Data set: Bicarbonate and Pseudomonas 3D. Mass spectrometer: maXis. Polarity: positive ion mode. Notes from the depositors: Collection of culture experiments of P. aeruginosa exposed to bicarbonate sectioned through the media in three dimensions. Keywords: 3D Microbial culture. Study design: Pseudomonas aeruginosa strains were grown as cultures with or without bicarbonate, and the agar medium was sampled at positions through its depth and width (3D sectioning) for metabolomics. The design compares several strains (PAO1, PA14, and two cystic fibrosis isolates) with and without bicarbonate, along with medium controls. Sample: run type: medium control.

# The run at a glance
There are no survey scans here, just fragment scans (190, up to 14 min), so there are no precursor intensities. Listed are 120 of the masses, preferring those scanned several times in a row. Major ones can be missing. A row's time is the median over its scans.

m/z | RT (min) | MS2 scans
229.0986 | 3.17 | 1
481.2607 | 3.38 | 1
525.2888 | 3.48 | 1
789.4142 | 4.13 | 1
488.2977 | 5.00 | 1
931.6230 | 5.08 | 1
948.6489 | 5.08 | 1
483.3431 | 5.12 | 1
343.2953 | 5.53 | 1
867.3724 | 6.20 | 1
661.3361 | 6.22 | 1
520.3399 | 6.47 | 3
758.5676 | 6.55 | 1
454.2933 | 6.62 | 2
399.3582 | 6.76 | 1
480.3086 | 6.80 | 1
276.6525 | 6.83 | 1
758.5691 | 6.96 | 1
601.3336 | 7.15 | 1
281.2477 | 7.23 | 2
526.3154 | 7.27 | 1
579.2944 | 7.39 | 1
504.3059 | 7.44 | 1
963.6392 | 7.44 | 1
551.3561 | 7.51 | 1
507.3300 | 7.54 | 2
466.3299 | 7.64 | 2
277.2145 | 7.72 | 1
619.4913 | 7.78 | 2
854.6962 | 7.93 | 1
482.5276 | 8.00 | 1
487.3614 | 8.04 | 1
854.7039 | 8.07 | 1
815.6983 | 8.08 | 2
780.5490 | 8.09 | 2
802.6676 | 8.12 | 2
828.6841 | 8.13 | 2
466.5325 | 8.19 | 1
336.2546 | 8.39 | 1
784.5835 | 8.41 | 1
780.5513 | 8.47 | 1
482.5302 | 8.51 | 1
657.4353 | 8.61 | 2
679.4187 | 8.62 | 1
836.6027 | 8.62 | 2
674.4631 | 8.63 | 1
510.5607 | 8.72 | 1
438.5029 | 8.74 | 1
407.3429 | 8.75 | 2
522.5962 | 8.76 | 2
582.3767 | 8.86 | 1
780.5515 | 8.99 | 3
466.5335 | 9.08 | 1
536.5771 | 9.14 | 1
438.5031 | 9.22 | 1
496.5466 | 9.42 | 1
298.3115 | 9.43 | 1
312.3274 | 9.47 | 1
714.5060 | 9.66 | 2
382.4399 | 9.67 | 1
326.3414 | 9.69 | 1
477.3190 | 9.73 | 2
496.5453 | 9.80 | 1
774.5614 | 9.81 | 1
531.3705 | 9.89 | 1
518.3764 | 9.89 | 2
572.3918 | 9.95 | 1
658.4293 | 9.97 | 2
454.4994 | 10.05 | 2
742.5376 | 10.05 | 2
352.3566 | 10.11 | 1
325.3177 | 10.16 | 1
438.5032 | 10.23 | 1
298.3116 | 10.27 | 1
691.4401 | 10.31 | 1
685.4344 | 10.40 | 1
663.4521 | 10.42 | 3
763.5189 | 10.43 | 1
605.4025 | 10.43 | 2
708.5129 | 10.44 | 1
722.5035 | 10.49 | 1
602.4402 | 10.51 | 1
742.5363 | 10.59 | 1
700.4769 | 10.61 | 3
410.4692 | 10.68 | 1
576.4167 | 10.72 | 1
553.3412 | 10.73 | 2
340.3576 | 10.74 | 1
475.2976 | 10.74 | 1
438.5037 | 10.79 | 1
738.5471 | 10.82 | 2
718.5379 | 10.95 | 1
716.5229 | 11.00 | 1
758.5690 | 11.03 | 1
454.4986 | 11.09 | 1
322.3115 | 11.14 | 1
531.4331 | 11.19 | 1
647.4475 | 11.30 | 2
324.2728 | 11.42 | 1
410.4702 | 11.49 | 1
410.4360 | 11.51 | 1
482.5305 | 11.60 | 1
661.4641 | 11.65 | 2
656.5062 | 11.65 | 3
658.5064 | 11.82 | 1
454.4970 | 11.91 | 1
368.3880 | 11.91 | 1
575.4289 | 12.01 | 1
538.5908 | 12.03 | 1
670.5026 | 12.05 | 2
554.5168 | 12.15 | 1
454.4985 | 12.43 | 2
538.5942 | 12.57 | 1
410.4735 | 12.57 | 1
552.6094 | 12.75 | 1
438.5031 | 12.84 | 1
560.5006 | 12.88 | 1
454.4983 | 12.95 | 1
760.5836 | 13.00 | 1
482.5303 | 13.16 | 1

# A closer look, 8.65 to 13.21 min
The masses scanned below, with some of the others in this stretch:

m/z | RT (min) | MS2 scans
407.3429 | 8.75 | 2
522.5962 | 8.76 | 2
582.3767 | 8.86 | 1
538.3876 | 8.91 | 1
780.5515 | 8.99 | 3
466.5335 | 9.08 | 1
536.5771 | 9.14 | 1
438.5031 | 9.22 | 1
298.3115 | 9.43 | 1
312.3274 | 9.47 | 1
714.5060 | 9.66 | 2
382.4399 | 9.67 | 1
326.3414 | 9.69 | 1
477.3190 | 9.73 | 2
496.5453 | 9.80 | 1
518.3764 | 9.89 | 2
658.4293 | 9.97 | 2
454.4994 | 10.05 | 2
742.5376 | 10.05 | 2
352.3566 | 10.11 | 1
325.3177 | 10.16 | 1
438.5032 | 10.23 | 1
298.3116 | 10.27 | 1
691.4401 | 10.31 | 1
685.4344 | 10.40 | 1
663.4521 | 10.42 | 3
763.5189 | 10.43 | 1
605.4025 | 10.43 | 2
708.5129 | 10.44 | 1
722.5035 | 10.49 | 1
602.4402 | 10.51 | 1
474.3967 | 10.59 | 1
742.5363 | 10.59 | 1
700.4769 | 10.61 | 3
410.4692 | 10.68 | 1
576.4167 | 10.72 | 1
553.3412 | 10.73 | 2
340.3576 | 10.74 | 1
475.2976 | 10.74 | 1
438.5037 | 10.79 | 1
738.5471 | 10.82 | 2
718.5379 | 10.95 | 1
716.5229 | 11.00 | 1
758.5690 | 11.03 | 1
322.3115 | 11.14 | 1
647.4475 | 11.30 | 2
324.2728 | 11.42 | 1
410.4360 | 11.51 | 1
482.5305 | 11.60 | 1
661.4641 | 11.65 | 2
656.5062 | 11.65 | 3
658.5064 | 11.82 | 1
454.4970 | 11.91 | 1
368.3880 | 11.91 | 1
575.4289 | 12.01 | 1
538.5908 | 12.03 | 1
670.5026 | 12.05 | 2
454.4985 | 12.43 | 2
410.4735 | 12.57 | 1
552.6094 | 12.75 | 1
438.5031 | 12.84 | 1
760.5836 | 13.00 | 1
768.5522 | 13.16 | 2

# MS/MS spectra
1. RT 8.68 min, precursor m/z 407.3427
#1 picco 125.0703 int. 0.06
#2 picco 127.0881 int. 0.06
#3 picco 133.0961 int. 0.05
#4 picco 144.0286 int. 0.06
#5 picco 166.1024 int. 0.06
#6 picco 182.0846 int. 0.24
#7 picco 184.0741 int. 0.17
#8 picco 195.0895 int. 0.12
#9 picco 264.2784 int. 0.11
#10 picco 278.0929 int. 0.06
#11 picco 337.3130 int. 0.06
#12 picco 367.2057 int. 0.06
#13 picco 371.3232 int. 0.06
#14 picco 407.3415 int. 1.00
Precursor loses 2 H2O to 371.3232. Fragments with one fitting formula: 133.0961 C5H13N2O2+. No confident formula. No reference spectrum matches.

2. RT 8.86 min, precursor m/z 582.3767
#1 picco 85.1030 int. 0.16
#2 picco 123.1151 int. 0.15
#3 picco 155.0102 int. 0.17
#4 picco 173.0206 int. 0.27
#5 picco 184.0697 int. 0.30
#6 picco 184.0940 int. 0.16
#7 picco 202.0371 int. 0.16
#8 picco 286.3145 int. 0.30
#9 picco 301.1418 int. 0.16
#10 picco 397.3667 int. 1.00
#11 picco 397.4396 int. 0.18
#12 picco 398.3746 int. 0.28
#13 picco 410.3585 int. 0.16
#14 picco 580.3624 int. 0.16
Tentative composition C28H57NO9P+. Likely class: Glycerophospholipids.
Fragment ions: 155.0102 C3H8O5P+; 173.0206 C3H10O6P+; 202.0371 C8H11O4P+•; 397.3667 C25H49O3+; 397.4396 C27H57O+

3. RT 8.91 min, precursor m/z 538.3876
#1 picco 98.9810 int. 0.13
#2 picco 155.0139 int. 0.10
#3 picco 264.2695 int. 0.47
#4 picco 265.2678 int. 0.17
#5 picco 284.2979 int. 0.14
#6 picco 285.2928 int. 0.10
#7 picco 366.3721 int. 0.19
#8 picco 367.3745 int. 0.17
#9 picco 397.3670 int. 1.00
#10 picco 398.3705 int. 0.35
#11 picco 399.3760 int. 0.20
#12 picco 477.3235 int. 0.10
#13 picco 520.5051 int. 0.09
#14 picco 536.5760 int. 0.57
[M+H]+ of LPE 22:0, C27H56NO7P (rule-based lipid annotation). Branching and the place of the chain on the backbone are not determined.
Fragment ions: 264.2695 C18H34N+; 366.3721 C24H48NO+; 397.3670 C25H49O3+

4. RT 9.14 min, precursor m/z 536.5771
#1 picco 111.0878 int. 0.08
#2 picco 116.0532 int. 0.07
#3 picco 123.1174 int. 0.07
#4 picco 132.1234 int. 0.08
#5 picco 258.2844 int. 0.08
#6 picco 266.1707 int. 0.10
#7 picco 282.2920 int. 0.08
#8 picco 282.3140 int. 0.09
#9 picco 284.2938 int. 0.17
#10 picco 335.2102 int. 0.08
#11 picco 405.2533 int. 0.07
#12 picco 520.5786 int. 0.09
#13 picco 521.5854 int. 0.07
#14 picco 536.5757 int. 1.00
Tentative composition C36H74NO+.

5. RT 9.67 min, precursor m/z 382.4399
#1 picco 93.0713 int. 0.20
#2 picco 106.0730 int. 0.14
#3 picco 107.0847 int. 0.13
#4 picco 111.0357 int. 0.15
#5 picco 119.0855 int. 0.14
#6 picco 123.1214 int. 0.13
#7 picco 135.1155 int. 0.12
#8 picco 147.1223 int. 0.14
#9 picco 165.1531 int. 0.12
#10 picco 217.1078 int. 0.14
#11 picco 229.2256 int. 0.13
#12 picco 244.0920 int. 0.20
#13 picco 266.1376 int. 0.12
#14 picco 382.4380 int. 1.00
Tentative composition C26H56N+. A better scan would help confirm this. Some main peaks are unassigned, so the spectrum may be mixed.

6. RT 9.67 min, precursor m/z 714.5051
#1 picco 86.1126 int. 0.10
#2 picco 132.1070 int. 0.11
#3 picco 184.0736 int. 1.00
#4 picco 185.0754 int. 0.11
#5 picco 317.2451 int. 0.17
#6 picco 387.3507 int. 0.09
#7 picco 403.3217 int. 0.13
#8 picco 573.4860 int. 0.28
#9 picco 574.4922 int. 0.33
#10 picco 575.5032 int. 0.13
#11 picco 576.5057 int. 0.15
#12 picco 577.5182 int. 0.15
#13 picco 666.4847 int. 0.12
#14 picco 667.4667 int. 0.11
Tentative composition C39H73NO8P+. Likely class: Glycerophospholipids.
Fragment ions: 184.0736 C5H15NO4P+; 317.2451 C21H33O2+; 403.3217 C26H43O3+; 573.4860 C37H65O4+; 574.4922 C33H69NO4P+; 575.5032 C37H67O4+; 577.5182 C37H69O4+; 666.4847 C38H69NO6P+ (CH4O2 lost); 667.4667 C38H68O7P+ (CH5NO lost)

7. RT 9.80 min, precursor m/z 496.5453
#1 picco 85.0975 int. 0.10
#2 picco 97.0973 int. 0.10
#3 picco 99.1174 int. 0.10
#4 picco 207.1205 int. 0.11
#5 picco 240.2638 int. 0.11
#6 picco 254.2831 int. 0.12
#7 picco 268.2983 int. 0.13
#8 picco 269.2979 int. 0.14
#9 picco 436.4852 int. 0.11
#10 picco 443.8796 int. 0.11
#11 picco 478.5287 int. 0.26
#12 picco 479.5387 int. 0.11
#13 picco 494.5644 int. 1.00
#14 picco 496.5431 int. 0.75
Fragments with one fitting formula: 99.1174 C7H15+. No confident formula. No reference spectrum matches.

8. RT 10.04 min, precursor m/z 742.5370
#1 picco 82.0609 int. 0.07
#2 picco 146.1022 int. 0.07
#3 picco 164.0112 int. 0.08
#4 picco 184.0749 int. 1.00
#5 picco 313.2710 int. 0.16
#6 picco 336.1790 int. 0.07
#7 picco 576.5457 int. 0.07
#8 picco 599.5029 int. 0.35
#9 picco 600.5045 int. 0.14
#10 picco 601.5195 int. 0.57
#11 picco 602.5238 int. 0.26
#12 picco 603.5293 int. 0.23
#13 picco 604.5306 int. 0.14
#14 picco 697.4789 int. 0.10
Tentative composition C41H77NO8P+. Likely class: Glycerophospholipids.
Fragment ions: 164.0112 C4H7NO4P+; 184.0749 C12H10NO+; 313.2710 C19H37O3+; 336.1790 C18H26NO5+; 599.5029 C39H67O4+; 601.5195 C39H69O4+; 604.5306 C38H70NO4+; 697.4789 C39H70O8P+ (C2H7N lost)

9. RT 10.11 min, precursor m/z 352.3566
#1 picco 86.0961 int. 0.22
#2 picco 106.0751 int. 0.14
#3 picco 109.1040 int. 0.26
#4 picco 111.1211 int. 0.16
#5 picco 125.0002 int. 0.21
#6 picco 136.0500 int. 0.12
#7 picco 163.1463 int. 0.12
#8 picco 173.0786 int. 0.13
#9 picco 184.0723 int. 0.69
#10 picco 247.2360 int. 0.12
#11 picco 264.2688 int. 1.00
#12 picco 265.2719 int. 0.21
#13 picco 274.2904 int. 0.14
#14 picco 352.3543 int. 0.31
Fragments with one fitting formula: 86.0961 C5H12N+. No confident formula. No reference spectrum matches.

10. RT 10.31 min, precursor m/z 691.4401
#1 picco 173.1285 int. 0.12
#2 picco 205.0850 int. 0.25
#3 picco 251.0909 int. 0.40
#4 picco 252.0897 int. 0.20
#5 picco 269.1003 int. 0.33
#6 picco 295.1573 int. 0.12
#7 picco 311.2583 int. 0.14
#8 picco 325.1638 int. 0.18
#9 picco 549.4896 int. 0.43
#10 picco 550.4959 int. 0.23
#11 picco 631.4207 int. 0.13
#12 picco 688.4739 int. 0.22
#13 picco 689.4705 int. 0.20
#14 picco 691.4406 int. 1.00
Precursor loses C2H4O2 to 631.4207. No confident formula. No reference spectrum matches.

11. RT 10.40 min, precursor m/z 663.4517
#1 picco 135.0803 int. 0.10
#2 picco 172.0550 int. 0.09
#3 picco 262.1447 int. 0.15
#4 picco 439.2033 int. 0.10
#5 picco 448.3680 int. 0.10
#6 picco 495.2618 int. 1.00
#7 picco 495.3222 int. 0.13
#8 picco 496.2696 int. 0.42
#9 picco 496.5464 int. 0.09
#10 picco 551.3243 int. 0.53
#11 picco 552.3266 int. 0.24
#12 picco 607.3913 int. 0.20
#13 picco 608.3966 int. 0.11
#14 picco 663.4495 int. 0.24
Tentatively Tris(2,4-di-tert-butylphenyl)phosphate, CC(C)(C)c1ccc(OP(=O)(Oc2ccc(C(C)(C)C)cc2C(C)(C)C)Oc2ccc(C(C)(C)C)cc2C(C)(C)C)c(C(C)(C)C)c1 or a related isomer (C42H63O4P, [M+H]+). Likely class: Organic phosphoric acids and derivatives.
Chance of each structure for C42H63O4P [M+H]+: Tris(2,4-di-tert-butylphenyl)phosphate, CC(C)(C)c1ccc(OP(=O)(Oc2ccc(C(C)(C)C)cc2C(C)(C)C)Oc2ccc(C(C)(C)C)cc2C(C)(C)C)c(C(C)(C)C)c1: 0.43; something else: 0.57
Fragment ions: 135.0803 C9H11O+; 439.2033 C26H32O4P+; 495.2618 C30H40O4P+; 496.2696 C30H41O4P+•; 551.3243 C34H48O4P+; 607.3913 C38H56O4P+ (C4H8 lost); 608.3966 C38H57O4P+•; 663.4495 C42H64O4P+ (precursor)

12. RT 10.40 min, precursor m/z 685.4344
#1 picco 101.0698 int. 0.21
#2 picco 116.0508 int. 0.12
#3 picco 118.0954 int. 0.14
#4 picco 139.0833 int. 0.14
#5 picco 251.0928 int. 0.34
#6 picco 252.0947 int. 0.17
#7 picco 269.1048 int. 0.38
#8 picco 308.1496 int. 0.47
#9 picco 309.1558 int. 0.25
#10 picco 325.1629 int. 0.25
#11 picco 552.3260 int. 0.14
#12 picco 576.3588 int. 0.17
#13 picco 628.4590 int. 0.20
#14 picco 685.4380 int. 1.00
Elutes with scan 11, and the two masses fit one molecule, C42H63O4P, as [M+H]+ there and [M+Na]+ here. So this ion is probably C42H63NaO4P+.

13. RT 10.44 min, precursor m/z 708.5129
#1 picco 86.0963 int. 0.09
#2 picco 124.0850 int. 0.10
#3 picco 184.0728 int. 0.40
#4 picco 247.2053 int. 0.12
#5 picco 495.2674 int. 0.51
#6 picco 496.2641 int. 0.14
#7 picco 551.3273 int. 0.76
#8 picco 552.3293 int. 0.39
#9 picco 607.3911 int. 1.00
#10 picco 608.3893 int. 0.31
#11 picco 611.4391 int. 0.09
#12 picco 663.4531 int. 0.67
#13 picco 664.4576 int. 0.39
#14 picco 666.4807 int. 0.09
Precursor loses C2H7N to 663.4531. Fragments with one fitting formula: 86.0963 C5H12N+. No confident formula. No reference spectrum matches.

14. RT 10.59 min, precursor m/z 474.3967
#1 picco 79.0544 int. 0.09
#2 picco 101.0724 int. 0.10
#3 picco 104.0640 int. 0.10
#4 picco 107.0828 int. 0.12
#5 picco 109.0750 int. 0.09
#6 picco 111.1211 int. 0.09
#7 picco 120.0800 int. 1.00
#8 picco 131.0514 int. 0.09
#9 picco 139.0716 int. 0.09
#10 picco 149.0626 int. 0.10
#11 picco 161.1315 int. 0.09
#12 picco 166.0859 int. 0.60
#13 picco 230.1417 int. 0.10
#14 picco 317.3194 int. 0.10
Composition C30H52NO3+; not identified further. Likely class: Carboxylic acids and derivatives.
Fragment ions: 79.0544 C6H7+; 120.0800 C8H10N+; 161.1315 C12H17+; 166.0859 C9H12NO2+; 317.3194 C23H41+

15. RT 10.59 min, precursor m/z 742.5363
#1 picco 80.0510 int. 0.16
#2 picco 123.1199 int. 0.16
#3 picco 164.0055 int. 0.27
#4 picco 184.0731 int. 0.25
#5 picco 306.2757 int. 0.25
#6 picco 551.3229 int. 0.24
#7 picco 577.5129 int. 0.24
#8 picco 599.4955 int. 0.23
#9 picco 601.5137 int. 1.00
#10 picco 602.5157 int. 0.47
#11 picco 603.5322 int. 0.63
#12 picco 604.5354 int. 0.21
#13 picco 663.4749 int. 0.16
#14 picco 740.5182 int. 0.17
Tentative composition C41H77NO8P+. Likely class: Glycerophospholipids.
Fragment ions: 184.0731 C5H15NO4P+; 603.5322 C39H71O4+; 663.4749 C39H68O6P+

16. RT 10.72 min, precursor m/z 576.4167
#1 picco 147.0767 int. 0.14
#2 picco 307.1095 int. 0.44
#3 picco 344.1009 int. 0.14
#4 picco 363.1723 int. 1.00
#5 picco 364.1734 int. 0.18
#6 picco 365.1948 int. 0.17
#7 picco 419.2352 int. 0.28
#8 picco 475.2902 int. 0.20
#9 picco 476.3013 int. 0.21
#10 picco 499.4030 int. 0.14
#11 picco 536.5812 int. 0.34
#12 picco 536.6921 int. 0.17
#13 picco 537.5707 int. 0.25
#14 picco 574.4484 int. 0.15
No confident formula. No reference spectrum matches.

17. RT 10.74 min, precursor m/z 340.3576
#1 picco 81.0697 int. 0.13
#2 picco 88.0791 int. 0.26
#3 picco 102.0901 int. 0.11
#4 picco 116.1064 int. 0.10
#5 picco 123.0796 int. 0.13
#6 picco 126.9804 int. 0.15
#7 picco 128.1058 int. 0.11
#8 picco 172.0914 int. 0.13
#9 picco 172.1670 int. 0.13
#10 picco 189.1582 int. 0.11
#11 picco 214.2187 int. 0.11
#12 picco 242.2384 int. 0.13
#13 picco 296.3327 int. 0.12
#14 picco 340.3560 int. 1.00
Tentative composition C22H46NO+. A better scan would help confirm this.

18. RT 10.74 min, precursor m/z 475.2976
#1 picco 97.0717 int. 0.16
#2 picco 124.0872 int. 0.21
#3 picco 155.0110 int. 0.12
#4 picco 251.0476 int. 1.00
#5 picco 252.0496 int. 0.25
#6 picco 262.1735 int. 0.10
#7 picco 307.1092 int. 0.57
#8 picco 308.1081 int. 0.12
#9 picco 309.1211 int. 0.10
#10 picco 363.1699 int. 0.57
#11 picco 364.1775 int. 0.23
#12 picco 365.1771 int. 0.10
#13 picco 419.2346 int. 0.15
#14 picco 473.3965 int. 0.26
Tentative composition C28H44O4P+.

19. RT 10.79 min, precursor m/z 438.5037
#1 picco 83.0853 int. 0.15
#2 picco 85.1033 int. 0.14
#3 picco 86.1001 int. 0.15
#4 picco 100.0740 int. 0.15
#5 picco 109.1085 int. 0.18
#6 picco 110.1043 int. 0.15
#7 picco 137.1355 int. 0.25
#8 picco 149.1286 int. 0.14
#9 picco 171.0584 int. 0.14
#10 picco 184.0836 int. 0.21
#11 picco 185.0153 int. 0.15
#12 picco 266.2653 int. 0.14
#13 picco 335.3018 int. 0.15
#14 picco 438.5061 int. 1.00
Tentative composition C30H64N+. A better scan would help confirm this. Some main peaks are unassigned, so the spectrum may be mixed.

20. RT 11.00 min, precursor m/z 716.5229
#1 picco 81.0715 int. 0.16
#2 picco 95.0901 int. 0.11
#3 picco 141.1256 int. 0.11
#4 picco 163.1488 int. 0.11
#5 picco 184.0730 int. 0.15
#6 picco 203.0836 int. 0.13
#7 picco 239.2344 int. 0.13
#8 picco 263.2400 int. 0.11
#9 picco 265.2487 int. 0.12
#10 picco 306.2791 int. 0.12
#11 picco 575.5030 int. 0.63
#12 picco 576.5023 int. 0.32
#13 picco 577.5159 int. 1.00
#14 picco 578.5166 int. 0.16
Tentative composition C39H75NO8P+. Likely class: Glycerophospholipids.
Fragment ions: 163.1488 C12H19+; 184.0730 C5H15NO4P+; 306.2791 C20H36NO+; 575.5030 C37H67O4+; 577.5159 C37H69O4+

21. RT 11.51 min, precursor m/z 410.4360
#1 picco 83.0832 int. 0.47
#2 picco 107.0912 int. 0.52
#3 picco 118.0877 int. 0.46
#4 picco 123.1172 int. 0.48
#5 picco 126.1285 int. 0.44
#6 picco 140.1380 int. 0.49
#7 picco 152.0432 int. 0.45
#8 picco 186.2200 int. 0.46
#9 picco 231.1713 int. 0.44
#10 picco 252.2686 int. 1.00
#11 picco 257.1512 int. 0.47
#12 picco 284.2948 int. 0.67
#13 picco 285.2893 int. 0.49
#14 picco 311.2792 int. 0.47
Tentative composition C27H56NO+.

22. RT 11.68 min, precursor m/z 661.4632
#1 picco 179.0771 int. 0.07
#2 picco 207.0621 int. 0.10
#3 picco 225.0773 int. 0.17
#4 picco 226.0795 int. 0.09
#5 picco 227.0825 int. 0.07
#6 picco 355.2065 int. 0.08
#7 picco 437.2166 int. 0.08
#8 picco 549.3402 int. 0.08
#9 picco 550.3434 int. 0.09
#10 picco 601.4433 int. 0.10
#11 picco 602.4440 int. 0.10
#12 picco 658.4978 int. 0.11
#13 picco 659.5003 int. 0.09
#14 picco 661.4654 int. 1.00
Tentative composition C37H66NaO8+. This ion alone may not settle the call.

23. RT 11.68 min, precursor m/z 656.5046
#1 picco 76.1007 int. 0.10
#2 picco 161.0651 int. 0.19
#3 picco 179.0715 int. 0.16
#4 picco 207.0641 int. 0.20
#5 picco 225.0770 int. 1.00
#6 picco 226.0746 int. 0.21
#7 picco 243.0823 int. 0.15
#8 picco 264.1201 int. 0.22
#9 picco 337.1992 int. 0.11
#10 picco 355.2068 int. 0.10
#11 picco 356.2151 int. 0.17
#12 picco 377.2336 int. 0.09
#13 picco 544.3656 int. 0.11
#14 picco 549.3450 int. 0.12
Tentative composition C37H70NO8+. A better scan would help confirm this.
Fragment ions: 179.0715 C13H9N+•; 207.0641 C11H11O4+; 225.0770 C11H13O5+; 337.1992 C19H29O5+

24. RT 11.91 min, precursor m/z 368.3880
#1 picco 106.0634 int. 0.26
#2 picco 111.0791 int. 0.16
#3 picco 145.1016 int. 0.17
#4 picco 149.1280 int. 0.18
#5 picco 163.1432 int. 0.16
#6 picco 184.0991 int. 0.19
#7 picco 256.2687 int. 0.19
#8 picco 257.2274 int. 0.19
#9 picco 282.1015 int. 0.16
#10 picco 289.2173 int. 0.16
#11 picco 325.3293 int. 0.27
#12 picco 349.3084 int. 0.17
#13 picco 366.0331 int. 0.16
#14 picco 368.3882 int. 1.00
Fragments with one fitting formula: 163.1432 C7H19N2O2+, 145.1016 C11H13+. No confident formula. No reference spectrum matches.

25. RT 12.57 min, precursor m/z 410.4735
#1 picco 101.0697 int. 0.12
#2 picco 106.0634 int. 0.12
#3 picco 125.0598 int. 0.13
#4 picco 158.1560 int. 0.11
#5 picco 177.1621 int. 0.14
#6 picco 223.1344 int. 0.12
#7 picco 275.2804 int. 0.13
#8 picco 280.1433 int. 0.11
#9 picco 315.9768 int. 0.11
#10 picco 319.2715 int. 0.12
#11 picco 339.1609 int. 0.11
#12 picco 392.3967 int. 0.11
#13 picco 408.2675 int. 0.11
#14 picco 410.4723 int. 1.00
Tentative composition C28H60N+. A better scan would help confirm this. Some main peaks are unassigned, so the spectrum may be mixed.

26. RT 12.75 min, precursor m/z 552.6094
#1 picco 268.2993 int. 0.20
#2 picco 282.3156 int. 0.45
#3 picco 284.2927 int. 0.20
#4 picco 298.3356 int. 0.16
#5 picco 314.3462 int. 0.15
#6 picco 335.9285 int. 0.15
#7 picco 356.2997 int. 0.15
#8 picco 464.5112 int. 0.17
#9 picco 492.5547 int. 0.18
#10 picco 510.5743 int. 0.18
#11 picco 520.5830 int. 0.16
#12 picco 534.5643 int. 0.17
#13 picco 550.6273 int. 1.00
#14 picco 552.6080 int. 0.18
Tentative composition C37H78NO+. A better scan would help confirm this. Some main peaks are unassigned, so the spectrum may be mixed.

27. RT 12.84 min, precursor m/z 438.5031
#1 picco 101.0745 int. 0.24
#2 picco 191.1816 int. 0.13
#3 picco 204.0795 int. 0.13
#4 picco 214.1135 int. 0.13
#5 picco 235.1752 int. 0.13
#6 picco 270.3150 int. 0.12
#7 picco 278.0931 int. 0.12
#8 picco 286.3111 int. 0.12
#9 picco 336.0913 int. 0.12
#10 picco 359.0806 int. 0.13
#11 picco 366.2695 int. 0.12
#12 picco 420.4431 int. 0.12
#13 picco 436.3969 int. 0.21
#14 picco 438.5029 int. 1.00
Tentative composition C30H64N+. A better scan would help confirm this. Some main peaks are unassigned, so the spectrum may be mixed.

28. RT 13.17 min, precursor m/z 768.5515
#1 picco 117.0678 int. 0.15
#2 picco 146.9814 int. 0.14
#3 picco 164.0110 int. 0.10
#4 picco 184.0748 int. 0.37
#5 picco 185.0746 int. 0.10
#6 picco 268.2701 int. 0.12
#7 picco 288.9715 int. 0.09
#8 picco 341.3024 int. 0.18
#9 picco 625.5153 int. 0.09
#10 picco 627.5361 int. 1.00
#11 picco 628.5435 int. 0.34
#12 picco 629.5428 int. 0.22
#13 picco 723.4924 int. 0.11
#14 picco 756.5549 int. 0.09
Composition C43H79NO8P+; not identified further. Likely class: Glycerophospholipids.
Fragment ions: 164.0110 C4H7NO4P+; 184.0748 C12H10NO+; 341.3024 C21H41O3+; 627.5361 C41H71O4+; 628.5435 C37H75NO4P+; 723.4924 C41H72O8P+ (C2H7N lost)

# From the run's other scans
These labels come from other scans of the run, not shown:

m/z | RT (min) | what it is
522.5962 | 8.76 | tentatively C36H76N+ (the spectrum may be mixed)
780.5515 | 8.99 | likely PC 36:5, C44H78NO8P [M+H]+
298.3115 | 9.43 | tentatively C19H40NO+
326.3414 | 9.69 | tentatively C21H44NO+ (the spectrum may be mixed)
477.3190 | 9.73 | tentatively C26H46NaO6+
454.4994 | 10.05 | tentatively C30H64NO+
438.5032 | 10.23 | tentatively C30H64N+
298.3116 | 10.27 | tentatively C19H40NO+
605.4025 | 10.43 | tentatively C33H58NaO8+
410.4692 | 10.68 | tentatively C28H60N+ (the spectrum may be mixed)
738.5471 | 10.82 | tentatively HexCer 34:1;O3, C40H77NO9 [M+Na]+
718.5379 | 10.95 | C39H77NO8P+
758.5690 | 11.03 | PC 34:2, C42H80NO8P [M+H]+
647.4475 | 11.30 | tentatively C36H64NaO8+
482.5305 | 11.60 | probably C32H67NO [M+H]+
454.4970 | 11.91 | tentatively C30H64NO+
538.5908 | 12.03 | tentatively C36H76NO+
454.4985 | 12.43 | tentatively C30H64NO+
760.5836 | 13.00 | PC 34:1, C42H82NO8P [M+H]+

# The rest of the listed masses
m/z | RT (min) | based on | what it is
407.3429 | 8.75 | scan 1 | unknown
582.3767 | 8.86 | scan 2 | tentatively C28H57NO9P+
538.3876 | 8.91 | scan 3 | LPE 22:0, C27H56NO7P [M+H]+
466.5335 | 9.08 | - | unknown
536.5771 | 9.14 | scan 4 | tentatively C36H74NO+
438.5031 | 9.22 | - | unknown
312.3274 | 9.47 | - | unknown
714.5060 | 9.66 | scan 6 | tentatively C39H73NO8P+
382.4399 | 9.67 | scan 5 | tentatively C26H56N+ (the spectrum may be mixed)
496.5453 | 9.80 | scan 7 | unknown
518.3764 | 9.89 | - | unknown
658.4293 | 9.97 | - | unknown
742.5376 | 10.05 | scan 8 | tentatively C41H77NO8P+
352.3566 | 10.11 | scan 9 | unknown
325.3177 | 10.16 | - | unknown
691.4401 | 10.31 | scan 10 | unknown
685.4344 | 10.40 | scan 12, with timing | probably [M+Na]+ of the molecule that gives 663.4521 (tentatively Tris(2,4-di-tert-butylphenyl)phosphate or an isomer), usually a lab contaminant
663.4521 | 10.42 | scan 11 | tentatively Tris(2,4-di-tert-butylphenyl)phosphate or an isomer, C42H63O4P [M+H]+, usually a lab contaminant
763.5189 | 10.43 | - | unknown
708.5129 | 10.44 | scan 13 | unknown
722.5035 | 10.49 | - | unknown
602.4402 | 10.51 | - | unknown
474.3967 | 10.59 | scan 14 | C30H52NO3+
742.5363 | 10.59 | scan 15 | tentatively C41H77NO8P+
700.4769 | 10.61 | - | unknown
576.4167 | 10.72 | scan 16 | unknown
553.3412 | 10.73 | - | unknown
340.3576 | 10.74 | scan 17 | tentatively C22H46NO+
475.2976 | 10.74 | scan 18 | tentatively C28H44O4P+
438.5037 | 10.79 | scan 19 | tentatively C30H64N+ (the spectrum may be mixed)
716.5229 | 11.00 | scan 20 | tentatively C39H75NO8P+
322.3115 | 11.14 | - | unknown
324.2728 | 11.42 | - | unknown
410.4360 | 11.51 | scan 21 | tentatively C27H56NO+
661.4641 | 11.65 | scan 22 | tentatively C37H66NaO8+
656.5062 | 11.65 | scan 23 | tentatively C37H70NO8+
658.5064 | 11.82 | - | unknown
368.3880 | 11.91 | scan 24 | unknown
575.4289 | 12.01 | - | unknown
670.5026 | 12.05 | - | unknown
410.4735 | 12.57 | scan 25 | tentatively C28H60N+ (the spectrum may be mixed)
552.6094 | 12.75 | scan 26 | tentatively C37H78NO+ (the spectrum may be mixed)
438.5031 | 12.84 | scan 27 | tentatively C30H64N+ (the spectrum may be mixed)
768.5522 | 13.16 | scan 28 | C43H79NO8P+

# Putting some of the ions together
- At 10.42 min, 2 masses probably come from one molecule, tentatively Tris(2,4-di-tert-butylphenyl)phosphate or an isomer (C42H63O4P), usually a lab contaminant: 663.4521 [M+H]+ and 685.4344 [M+Na]+.